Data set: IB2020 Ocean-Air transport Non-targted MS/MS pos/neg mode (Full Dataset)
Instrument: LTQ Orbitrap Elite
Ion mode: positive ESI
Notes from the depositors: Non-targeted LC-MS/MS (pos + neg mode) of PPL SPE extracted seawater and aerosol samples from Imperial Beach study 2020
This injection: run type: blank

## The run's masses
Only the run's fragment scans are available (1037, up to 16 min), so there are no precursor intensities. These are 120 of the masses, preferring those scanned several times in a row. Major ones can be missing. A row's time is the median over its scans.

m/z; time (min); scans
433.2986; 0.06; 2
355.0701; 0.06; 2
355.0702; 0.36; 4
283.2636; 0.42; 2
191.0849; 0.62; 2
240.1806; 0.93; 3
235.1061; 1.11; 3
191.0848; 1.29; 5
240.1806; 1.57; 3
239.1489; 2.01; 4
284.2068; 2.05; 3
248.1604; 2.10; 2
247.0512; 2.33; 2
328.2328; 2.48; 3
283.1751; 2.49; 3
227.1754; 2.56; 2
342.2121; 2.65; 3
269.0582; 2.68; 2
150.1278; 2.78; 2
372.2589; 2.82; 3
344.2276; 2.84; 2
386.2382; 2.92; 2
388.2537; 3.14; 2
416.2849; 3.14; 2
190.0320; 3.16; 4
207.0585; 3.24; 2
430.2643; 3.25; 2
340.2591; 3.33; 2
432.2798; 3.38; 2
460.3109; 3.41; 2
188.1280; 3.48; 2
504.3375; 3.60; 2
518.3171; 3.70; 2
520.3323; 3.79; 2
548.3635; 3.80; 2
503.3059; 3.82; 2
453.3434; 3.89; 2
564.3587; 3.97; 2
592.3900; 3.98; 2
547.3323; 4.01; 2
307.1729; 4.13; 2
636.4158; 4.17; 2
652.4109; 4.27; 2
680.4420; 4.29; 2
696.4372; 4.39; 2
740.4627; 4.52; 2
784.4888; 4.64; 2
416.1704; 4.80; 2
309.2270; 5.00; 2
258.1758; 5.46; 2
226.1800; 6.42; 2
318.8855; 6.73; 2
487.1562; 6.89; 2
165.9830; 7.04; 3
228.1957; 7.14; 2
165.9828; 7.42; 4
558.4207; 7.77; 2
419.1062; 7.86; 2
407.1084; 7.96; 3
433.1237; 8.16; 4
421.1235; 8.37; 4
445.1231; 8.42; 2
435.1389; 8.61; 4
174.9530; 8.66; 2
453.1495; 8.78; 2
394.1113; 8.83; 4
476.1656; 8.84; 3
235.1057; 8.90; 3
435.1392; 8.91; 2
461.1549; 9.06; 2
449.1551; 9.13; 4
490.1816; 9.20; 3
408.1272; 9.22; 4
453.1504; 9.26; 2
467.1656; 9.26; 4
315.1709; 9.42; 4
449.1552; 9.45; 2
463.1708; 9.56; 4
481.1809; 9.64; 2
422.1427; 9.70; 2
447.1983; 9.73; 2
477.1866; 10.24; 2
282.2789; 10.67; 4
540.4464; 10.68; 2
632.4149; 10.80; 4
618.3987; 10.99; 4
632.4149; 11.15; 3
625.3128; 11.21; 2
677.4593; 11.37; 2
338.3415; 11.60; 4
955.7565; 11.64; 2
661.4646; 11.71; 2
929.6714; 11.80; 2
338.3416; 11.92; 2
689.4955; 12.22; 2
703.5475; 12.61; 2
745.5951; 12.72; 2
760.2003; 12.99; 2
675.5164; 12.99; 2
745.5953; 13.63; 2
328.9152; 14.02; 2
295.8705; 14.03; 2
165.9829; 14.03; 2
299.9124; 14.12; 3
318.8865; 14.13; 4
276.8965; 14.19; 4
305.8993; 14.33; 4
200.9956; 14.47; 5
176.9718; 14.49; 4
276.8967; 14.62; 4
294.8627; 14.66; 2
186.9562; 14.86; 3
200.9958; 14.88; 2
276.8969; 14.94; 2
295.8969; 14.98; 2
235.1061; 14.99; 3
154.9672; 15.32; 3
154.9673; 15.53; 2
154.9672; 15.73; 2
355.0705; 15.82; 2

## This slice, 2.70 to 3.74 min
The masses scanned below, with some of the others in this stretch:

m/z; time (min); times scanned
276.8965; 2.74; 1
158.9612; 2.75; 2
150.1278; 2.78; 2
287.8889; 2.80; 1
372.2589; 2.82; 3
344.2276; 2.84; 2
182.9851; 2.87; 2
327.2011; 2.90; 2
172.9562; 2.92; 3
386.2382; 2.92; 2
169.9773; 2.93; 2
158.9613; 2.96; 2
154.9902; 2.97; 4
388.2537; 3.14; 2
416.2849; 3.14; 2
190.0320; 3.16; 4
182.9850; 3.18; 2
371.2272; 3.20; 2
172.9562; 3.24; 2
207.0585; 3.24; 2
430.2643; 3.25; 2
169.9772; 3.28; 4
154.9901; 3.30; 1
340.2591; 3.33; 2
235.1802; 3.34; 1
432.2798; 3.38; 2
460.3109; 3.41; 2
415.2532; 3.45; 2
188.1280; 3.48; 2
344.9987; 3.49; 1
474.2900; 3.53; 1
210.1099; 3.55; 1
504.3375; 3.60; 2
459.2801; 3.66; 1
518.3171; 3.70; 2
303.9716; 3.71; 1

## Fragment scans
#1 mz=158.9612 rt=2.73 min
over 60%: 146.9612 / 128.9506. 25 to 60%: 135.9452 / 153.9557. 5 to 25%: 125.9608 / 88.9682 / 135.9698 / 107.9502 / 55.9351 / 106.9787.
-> Reads as inorganic or metal-containing ion.

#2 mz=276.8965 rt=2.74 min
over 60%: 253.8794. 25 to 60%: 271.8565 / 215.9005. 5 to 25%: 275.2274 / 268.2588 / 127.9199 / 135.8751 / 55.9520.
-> Reads as inorganic or metal-containing ion.

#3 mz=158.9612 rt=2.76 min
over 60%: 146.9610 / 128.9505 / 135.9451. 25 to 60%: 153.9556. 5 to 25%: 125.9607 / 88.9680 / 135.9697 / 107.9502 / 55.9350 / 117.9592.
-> Reads as inorganic or metal-containing ion.

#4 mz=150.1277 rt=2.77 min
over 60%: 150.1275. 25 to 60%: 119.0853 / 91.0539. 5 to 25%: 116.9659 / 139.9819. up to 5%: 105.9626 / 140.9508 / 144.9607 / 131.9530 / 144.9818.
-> The ion is C10H16N+. Likely class: Benzene and substituted derivatives.
Peak formulas, by exact mass: 150.1275 = C10H16N+ (precursor); 119.0853 = C9H11+ loss of CH5N; 91.0539 = C7H7+ loss of C3H9N

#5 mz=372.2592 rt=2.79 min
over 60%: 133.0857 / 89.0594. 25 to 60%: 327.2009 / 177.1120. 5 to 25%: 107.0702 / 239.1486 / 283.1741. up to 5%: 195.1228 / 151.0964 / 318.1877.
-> C16H38NO8+; most likely C16H34O8 as [M+NH4]+. No structure assigned. Likely class: Organooxygen compounds.
Candidates for C16H34O8 [M+NH4]+, with the chance of each: 20% CCOCCOCCOCCOCCOCCOCCOCCO; 80% not listed
Peak formulas, by exact mass: 327.2009 = C14H31O8+ loss of C2H7N; 283.1741 = C12H27O7+ loss of C4H11NO; 239.1486 = C10H23O6+ loss of C6H15NO2; 195.1228 = C8H19O5+ loss of C8H19NO3; 177.1120 = C8H17O4+; 133.0857 = C6H13O3+; 107.0702 = C4H11O3+; 89.0594 = C4H9O2+

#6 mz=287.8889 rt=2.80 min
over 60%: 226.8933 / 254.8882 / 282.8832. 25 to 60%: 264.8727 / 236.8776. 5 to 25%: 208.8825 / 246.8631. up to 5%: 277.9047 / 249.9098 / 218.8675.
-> Reads as inorganic or metal-containing ion.

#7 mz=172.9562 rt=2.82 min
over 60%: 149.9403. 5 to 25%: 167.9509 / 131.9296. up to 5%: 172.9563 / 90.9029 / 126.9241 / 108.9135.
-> Reads as inorganic or metal-containing ion.

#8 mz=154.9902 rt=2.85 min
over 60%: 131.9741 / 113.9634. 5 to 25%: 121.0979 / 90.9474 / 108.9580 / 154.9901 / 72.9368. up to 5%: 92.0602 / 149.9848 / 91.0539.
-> Reads as inorganic or metal-containing ion.

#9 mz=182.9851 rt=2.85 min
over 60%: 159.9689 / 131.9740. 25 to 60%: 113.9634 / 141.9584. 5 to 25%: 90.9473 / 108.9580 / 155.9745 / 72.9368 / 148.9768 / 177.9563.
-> Reads as inorganic or metal-containing ion.

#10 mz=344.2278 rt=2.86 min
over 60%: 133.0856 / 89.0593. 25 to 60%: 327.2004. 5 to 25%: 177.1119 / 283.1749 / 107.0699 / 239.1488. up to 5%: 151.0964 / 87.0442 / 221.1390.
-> C14H30O8, seen as [M+NH4]+; assigned to heptaethylene glycol, OCCOCCOCCOCCOCCOCCOCCO.
Candidates for C14H30O8 [M+NH4]+, with the chance of each: 96% heptaethylene glycol, OCCOCCOCCOCCOCCOCCOCCO; 4% not listed
Peak formulas, by exact mass: 327.2004 = C14H31O8+ loss of NH3; 283.1749 = C12H27O7+ (*OCCOCCOCCOCCOCCOCCO); 239.1488 = C10H23O6+ (*OCCOCCOCCOCCOCCO); 177.1119 = C8H17O4+ (*CCOCCOCCOCCO); 133.0856 = C6H13O3+ (*CCOCCOCCO); 107.0699 = C4H11O3+ (*OCCOCCO); 89.0593 = C4H9O2+ (*CCOCCO)

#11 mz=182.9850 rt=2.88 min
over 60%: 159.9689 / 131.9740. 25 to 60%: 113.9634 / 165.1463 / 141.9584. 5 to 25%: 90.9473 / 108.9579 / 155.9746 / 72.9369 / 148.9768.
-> Reads as inorganic or metal-containing ion.

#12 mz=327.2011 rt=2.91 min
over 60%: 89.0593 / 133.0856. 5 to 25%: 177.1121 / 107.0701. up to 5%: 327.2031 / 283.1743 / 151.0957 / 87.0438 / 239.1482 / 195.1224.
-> Comes out with scan 10, and the two masses fit one molecule, C14H30O8, as [M+NH4]+ there and [M+H]+ here. The ion is then C14H31O8+.
Peak formulas, by exact mass: 327.2031 = C14H31O8+ (precursor); 177.1121 = C8H17O4+ loss of C6H14O4; 133.0856 = C6H13O3+ loss of C8H18O5; 107.0701 = C4H11O3+; 89.0593 = C4H9O2+

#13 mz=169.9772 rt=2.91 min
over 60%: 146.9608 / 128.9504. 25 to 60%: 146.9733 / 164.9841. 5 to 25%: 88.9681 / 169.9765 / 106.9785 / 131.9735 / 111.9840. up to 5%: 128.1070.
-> Reads as inorganic or metal-containing ion.

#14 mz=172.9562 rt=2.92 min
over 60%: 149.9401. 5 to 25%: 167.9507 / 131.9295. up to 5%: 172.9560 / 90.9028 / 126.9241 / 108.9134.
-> Reads as inorganic or metal-containing ion.

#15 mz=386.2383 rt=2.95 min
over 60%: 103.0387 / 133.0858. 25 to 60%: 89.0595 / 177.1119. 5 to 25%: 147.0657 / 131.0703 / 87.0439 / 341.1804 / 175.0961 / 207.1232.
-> C16H36NO9+; most likely C16H32O9 as [M+NH4]+. No structure assigned.
Candidates for C16H32O9 [M+NH4]+, with the chance of each: 14% CCOC(=O)COCCOCCOCCOCCOCCOCCO; 86% not listed
Peak formulas, by exact mass: 341.1804 = C14H29O9+ loss of C2H7N; 177.1119 = C8H17O4+; 175.0961 = C8H15O4+; 147.0657 = C6H11O4+; 133.0858 = C6H13O3+; 131.0703 = C6H11O3+; 103.0387 = C4H7O3+; 89.0595 = C4H9O2+; 87.0439 = C4H7O2+

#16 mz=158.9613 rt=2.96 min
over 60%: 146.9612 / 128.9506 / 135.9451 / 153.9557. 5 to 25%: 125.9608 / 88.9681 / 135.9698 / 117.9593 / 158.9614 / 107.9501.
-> Reads as salt cluster ion.

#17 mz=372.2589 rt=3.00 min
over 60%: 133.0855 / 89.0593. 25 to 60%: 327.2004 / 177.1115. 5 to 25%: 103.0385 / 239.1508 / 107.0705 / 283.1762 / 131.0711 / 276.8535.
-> C16H38NO8+; most likely C16H34O8 as [M+NH4]+. No structure assigned. Likely class: Organooxygen compounds.
Peak formulas, by exact mass: 327.2004 = C14H31O8+ loss of C2H7N; 177.1115 = C8H17O4+; 133.0855 = C6H13O3+; 107.0705 = C4H11O3+; 103.0385 = C4H7O3+; 89.0593 = C4H9O2+

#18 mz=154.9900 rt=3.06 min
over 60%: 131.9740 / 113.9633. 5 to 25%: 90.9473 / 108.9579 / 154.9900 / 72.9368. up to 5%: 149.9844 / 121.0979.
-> Reads as inorganic or metal-containing ion.

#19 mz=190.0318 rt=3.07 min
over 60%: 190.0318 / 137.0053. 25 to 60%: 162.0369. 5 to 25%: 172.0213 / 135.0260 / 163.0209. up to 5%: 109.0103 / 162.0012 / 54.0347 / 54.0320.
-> The ion is C10H8NOS+.
Peak formulas, by exact mass: 190.0318 = C10H8NOS+ (precursor); 172.0213 = C10H6NS+ loss of H2O; 163.0209 = C9H7OS+ loss of HCN; 162.0369 = C9H8NS+ loss of CO; 137.0053 = C7H5OS+ loss of C3H3N; 135.0260 = C8H7S+ loss of C2HNO; 109.0103 = C6H5S+ loss of C4H3NO

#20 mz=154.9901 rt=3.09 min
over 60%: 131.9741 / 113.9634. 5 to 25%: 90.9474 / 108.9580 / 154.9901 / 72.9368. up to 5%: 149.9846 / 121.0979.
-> Reads as inorganic or metal-containing ion.

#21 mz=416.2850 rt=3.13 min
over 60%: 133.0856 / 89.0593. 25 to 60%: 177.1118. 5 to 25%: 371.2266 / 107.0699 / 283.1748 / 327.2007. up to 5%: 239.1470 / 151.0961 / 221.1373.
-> C18H42NO9+; most likely C18H38O9 as [M+NH4]+. No structure assigned. Likely class: Organooxygen compounds.
Candidates for C18H38O9 [M+NH4]+, with the chance of each: 41% 3,6,9,12,15,18,21,24-octaoxahexacosan-1-ol, CCOCCOCCOCCOCCOCCOCCOCCOCCO; 59% not listed
Peak formulas, by exact mass: 371.2266 = C16H35O9+ loss of C2H7N; 327.2007 = C14H31O8+ loss of C4H11NO; 283.1748 = C12H27O7+ loss of C6H15NO2; 177.1118 = C8H17O4+; 133.0856 = C6H13O3+; 107.0699 = C4H11O3+; 89.0593 = C4H9O2+

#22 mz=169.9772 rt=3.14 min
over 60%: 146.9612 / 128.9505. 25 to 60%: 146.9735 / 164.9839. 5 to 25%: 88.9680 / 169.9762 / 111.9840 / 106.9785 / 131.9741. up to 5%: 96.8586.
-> Reads as inorganic or metal-containing ion.

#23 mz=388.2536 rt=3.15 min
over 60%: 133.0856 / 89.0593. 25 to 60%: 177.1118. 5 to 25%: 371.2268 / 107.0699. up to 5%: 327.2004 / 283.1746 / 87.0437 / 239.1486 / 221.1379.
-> C16H34O9, seen as [M+NH4]+; assigned to Octaethylene glycol, OCCOCCOCCOCCOCCOCCOCCOCCO. Likely class: Organooxygen compounds.
Candidates for C16H34O9 [M+NH4]+, with the chance of each: 90% Octaethylene glycol, OCCOCCOCCOCCOCCOCCOCCOCCO; 10% not listed
Peak formulas, by exact mass: 371.2268 = C16H35O9+ loss of NH3; 327.2004 = C14H31O8+ (*OCCOCCOCCOCCOCCOCCOCCO); 177.1118 = C8H17O4+ (*CCOCCOCCOCCO); 133.0856 = C6H13O3+ (*CCOCCOCCO); 107.0699 = C4H11O3+ (*OCCOCCO); 89.0593 = C4H9O2+ (*CCOCCO)

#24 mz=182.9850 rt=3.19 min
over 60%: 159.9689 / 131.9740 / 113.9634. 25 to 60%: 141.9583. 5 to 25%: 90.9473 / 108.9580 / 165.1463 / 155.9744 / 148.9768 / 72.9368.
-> Reads as inorganic or metal-containing ion.

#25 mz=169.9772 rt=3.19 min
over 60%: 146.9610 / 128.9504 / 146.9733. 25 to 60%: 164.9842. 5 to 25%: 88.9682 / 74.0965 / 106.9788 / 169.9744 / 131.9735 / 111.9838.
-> Reads as inorganic or metal-containing ion.

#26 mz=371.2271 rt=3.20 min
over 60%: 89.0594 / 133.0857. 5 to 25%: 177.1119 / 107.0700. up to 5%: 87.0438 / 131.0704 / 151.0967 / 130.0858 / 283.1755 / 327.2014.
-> Appears at about the same time as scan 23, and the two masses fit one molecule, C16H34O9, as [M+NH4]+ there and [M+H]+ here. Tentatively Octaethylene glycol, OCCOCCOCCOCCOCCOCCOCCOCCO (C16H34O9, [M+H]+).
Candidates for C16H34O9 [M+H]+, with the chance of each: 57% Octaethylene glycol, OCCOCCOCCOCCOCCOCCOCCOCCO; 43% not listed
Peak formulas, by exact mass: 177.1119 = C8H17O4+ loss of C8H18O5; 133.0857 = C6H13O3+; 107.0700 = C4H11O3+; 89.0594 = C4H9O2+

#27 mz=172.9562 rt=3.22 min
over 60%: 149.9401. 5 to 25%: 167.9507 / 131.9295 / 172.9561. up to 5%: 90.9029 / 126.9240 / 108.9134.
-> Reads as inorganic or metal-containing ion.

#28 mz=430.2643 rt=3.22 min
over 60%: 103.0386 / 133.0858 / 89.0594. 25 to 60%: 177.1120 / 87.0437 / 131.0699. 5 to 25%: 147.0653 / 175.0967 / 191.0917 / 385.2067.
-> Tentatively CCOC(=O)COCCOCCOCCOCCOCCOCCOCCO (C18H36O10, [M+NH4]+). Likely class: Carboxylic acids and derivatives.
Candidates for C18H36O10 [M+NH4]+, with the chance of each: 68% CCOC(=O)COCCOCCOCCOCCOCCOCCOCCO; 5% COC(=O)CCOCCOCCOCCOCCOCCOCCOCCO; 27% not listed
Peak formulas, by exact mass: 385.2067 = C16H33O10+ loss of C2H7N; 191.0917 = C8H15O5+; 177.1120 = C8H17O4+; 175.0967 = C8H15O4+; 147.0653 = C6H11O4+; 133.0858 = C6H13O3+; 131.0699 = C6H11O3+; 103.0386 = C4H7O3+; 89.0594 = C4H9O2+; 87.0437 = C4H7O2+

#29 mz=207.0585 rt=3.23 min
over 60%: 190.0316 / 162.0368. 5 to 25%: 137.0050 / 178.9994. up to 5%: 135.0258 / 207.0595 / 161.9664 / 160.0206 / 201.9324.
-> The ion is C10H11N2OS+.
Peak formulas, by exact mass: 207.0595 = C10H11N2OS+ (precursor); 190.0316 = C10H8NOS+ loss of NH3; 162.0368 = C9H8NS+ loss of CH3NO; 137.0050 = C7H5OS+ loss of C3H6N2

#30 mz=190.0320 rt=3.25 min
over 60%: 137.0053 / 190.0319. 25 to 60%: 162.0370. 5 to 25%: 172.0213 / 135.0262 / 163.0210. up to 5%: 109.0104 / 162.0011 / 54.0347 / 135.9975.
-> The ion is C10H8NOS+.
Peak formulas, by exact mass: 190.0319 = C10H8NOS+ (precursor); 172.0213 = C10H6NS+ loss of H2O; 163.0210 = C9H7OS+ loss of HCN; 162.0370 = C9H8NS+ loss of CO; 137.0053 = C7H5OS+ loss of C3H3N; 135.0262 = C8H7S+ loss of C2HNO; 109.0104 = C6H5S+ loss of C4H3NO

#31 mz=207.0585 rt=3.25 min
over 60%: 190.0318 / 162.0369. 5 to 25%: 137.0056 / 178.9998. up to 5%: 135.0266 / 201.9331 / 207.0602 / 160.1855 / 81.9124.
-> The ion is C10H11N2OS+.
Peak formulas, by exact mass: 207.0602 = C10H11N2OS+ (precursor); 190.0318 = C10H8NOS+ loss of NH3; 162.0369 = C9H8NS+ loss of CH3NO; 137.0056 = C7H5OS+ loss of C3H6N2

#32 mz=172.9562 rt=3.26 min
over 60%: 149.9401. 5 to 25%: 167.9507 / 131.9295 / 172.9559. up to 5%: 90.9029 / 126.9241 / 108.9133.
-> Reads as inorganic or metal-containing ion.

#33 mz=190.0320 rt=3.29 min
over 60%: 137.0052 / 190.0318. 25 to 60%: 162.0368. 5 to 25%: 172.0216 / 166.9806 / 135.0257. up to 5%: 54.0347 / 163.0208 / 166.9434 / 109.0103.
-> The ion is C10H8NOS+.
Peak formulas, by exact mass: 190.0318 = C10H8NOS+ (precursor); 172.0216 = C10H6NS+ loss of H2O; 163.0208 = C9H7OS+ loss of HCN; 162.0368 = C9H8NS+ loss of CO; 137.0052 = C7H5OS+ loss of C3H3N; 135.0257 = C8H7S+ loss of C2HNO

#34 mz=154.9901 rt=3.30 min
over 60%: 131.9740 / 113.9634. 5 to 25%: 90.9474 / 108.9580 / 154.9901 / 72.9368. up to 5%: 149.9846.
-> Reads as inorganic or metal-containing ion.

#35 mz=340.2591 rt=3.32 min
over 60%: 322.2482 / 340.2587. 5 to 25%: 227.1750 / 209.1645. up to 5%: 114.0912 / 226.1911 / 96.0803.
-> [M+H]+ of C18H33N3O3, probably O=C1CCCCCNC(=O)CCCCCNC(=O)CCCCCN1. Likely class: Lactams.
Candidates for C18H33N3O3 [M+H]+, with the chance of each: 75% O=C1CCCCCNC(=O)CCCCCNC(=O)CCCCCN1; 25% not listed
Peak formulas, by exact mass: 340.2587 = C18H34N3O3+ (precursor); 322.2482 = C18H32N3O2+ loss of H2O; 227.1750 = C12H23N2O2+ loss of C6H11NO; 209.1645 = C12H21N2O+ loss of C6H13NO2

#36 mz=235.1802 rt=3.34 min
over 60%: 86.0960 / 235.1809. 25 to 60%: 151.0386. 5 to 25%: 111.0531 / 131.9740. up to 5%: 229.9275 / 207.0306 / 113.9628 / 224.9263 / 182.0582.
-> C14H23N2O+; most likely C14H22N2O as [M+H]+. No structure assigned. Likely class: Benzene and substituted derivatives.
Peak formulas, by exact mass: 235.1809 = C14H23N2O+ (precursor); 86.0960 = C5H12N+ loss of C9H11NO

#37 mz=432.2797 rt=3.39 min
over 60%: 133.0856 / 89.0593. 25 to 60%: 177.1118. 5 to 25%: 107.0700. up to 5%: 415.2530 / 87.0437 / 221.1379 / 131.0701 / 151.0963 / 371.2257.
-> [M+NH4]+ of C18H38O10, probably Nonaethylene glycol, OCCOCCOCCOCCOCCOCCOCCOCCOCCO. Likely class: Organooxygen compounds.
Candidates for C18H38O10 [M+NH4]+, with the chance of each: 88% Nonaethylene glycol, OCCOCCOCCOCCOCCOCCOCCOCCOCCO; 12% not listed
Peak formulas, by exact mass: 415.2530 = C18H39O10+ loss of NH3; 177.1118 = C8H17O4+ (*CCOCCOCCOCCO); 133.0856 = C6H13O3+ (*CCOCCOCCO); 107.0700 = C4H11O3+ (*OCCOCCO); 89.0593 = C4H9O2+ (*CCOCCO); 87.0437 = C4H7O2+

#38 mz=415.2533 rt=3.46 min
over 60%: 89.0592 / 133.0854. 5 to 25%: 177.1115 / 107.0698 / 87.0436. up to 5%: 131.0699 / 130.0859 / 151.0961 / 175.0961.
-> Elutes with scan 37, and together they fit one molecule, C18H38O10, as [M+NH4]+ there and [M+H]+ here. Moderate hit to Nonaethylene glycol, C(COCCOCCOCCO)OCCOCCOCCOCCOCCO; C18H38O10 as [M+H]+. The formula is firmer than the structure.
Peak formulas, by exact mass: 177.1115 = C8H17O4+; 175.0961 = C8H15O4+; 133.0854 = C6H13O3+; 131.0699 = C6H11O3+; 107.0698 = C4H11O3+; 89.0592 = C4H9O2+; 87.0436 = C4H7O2+

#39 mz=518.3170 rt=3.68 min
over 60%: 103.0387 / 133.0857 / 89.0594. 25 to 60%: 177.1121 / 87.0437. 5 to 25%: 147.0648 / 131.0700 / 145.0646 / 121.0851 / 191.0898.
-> C22H48NO12+; most likely C22H44O12 as [M+NH4]+. No structure assigned. Likely class: Carboxylic acids and derivatives.
Candidates for C22H44O12 [M+NH4]+, with the chance of each: 20% CCOC(=O)COCCOCCOCCOCCOCCOCCOCCOCCOCCO (in silico); 3% COC(=O)CCOCCOCCOCCOCCOCCOCCOCCOCCOCCO; 77% not listed
Peak formulas, by exact mass: 177.1121 = C8H17O4+; 147.0648 = C6H11O4+; 145.0646 = C10H9O+; 133.0857 = C6H13O3+; 131.0700 = C6H11O3+; 121.0851 = C5H13O3+; 103.0387 = C4H7O3+; 89.0594 = C4H9O2+; 87.0437 = C4H7O2+

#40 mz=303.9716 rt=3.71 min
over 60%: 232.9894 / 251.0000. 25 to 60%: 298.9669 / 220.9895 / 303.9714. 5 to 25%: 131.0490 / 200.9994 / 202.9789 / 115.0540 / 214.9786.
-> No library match. No confident formula.

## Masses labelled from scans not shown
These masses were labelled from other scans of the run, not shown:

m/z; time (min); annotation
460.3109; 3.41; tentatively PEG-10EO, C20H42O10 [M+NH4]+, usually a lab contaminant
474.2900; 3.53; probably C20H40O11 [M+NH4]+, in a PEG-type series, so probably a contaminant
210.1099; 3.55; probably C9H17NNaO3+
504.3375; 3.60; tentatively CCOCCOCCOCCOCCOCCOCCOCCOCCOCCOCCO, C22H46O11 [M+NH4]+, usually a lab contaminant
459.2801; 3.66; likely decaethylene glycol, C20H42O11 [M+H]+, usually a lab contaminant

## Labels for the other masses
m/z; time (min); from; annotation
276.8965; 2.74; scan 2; probably an inorganic or metal-containing ion
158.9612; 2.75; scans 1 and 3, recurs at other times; probably an inorganic or metal-containing ion (perhaps background, or a peak's tail)
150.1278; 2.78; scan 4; C10H16N+
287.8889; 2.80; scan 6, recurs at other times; probably an inorganic or metal-containing ion (perhaps background, or a peak's tail)
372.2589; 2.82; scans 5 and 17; probably C16H34O8 [M+NH4]+, in a PEG-type series, so probably a contaminant
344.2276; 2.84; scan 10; heptaethylene glycol, C14H30O8 [M+NH4]+, usually a lab contaminant
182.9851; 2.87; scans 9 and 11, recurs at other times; probably an inorganic or metal-containing ion (perhaps background, or a peak's tail)
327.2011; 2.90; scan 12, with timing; probably [M+H]+ of the molecule that gives 344.2276 (heptaethylene glycol), usually a lab contaminant
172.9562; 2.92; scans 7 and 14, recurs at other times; probably an inorganic or metal-containing ion (perhaps background, or a peak's tail)
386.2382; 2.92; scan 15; probably C16H32O9 [M+NH4]+, in a PEG-type series, so probably a contaminant
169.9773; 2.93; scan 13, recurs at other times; probably an inorganic or metal-containing ion (perhaps background, or a peak's tail)
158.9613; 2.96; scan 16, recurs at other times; probably a salt cluster ion (perhaps background, or a peak's tail)
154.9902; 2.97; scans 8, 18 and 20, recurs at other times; probably an inorganic or metal-containing ion (perhaps background, or a peak's tail)
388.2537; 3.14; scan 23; Octaethylene glycol, C16H34O9 [M+NH4]+, usually a lab contaminant
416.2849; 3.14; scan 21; probably C18H38O9 [M+NH4]+, in a PEG-type series, so probably a contaminant
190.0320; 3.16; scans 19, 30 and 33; C10H8NOS+
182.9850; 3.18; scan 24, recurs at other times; probably an inorganic or metal-containing ion (perhaps background, or a peak's tail)
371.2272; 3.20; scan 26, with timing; probably [M+H]+ of the molecule that gives 388.2537 (Octaethylene glycol), usually a lab contaminant
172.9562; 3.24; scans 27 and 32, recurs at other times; probably an inorganic or metal-containing ion (perhaps background, or a peak's tail)
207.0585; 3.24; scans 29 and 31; C10H11N2OS+
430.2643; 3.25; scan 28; tentatively CCOC(=O)COCCOCCOCCOCCOCCOCCOCCO, C18H36O10 [M+NH4]+, usually a lab contaminant
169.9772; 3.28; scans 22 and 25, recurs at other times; probably an inorganic or metal-containing ion (perhaps background, or a peak's tail)
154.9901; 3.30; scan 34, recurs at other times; probably an inorganic or metal-containing ion (perhaps background, or a peak's tail)
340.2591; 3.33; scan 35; likely O=C1CCCCCNC(=O)CCCCCNC(=O)CCCCCN1, C18H33N3O3 [M+H]+, usually a lab contaminant
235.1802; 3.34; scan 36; probably C14H22N2O [M+H]+
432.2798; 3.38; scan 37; likely Nonaethylene glycol, C18H38O10 [M+NH4]+, usually a lab contaminant
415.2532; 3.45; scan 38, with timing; probably [M+H]+ of the molecule that gives 432.2798 (likely Nonaethylene glycol), usually a lab contaminant
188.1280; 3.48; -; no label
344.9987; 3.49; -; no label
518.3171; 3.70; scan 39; probably C22H44O12 [M+NH4]+, in a PEG-type series, so probably a contaminant
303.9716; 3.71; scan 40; no label

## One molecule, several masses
- At 2.84 min, 2 masses probably come from one molecule, heptaethylene glycol (C14H30O8), usually a lab contaminant: 344.2276 [M+NH4]+ and 327.2011 [M+H]+.
- At 3.14 min, 2 masses probably come from one molecule, Octaethylene glycol (C16H34O9), usually a lab contaminant: 388.2537 [M+NH4]+ and 371.2272 [M+H]+.
- At 3.38 min, 2 masses probably come from one molecule, likely Nonaethylene glycol (C18H38O10), usually a lab contaminant: 432.2798 [M+NH4]+ and 415.2532 [M+H]+.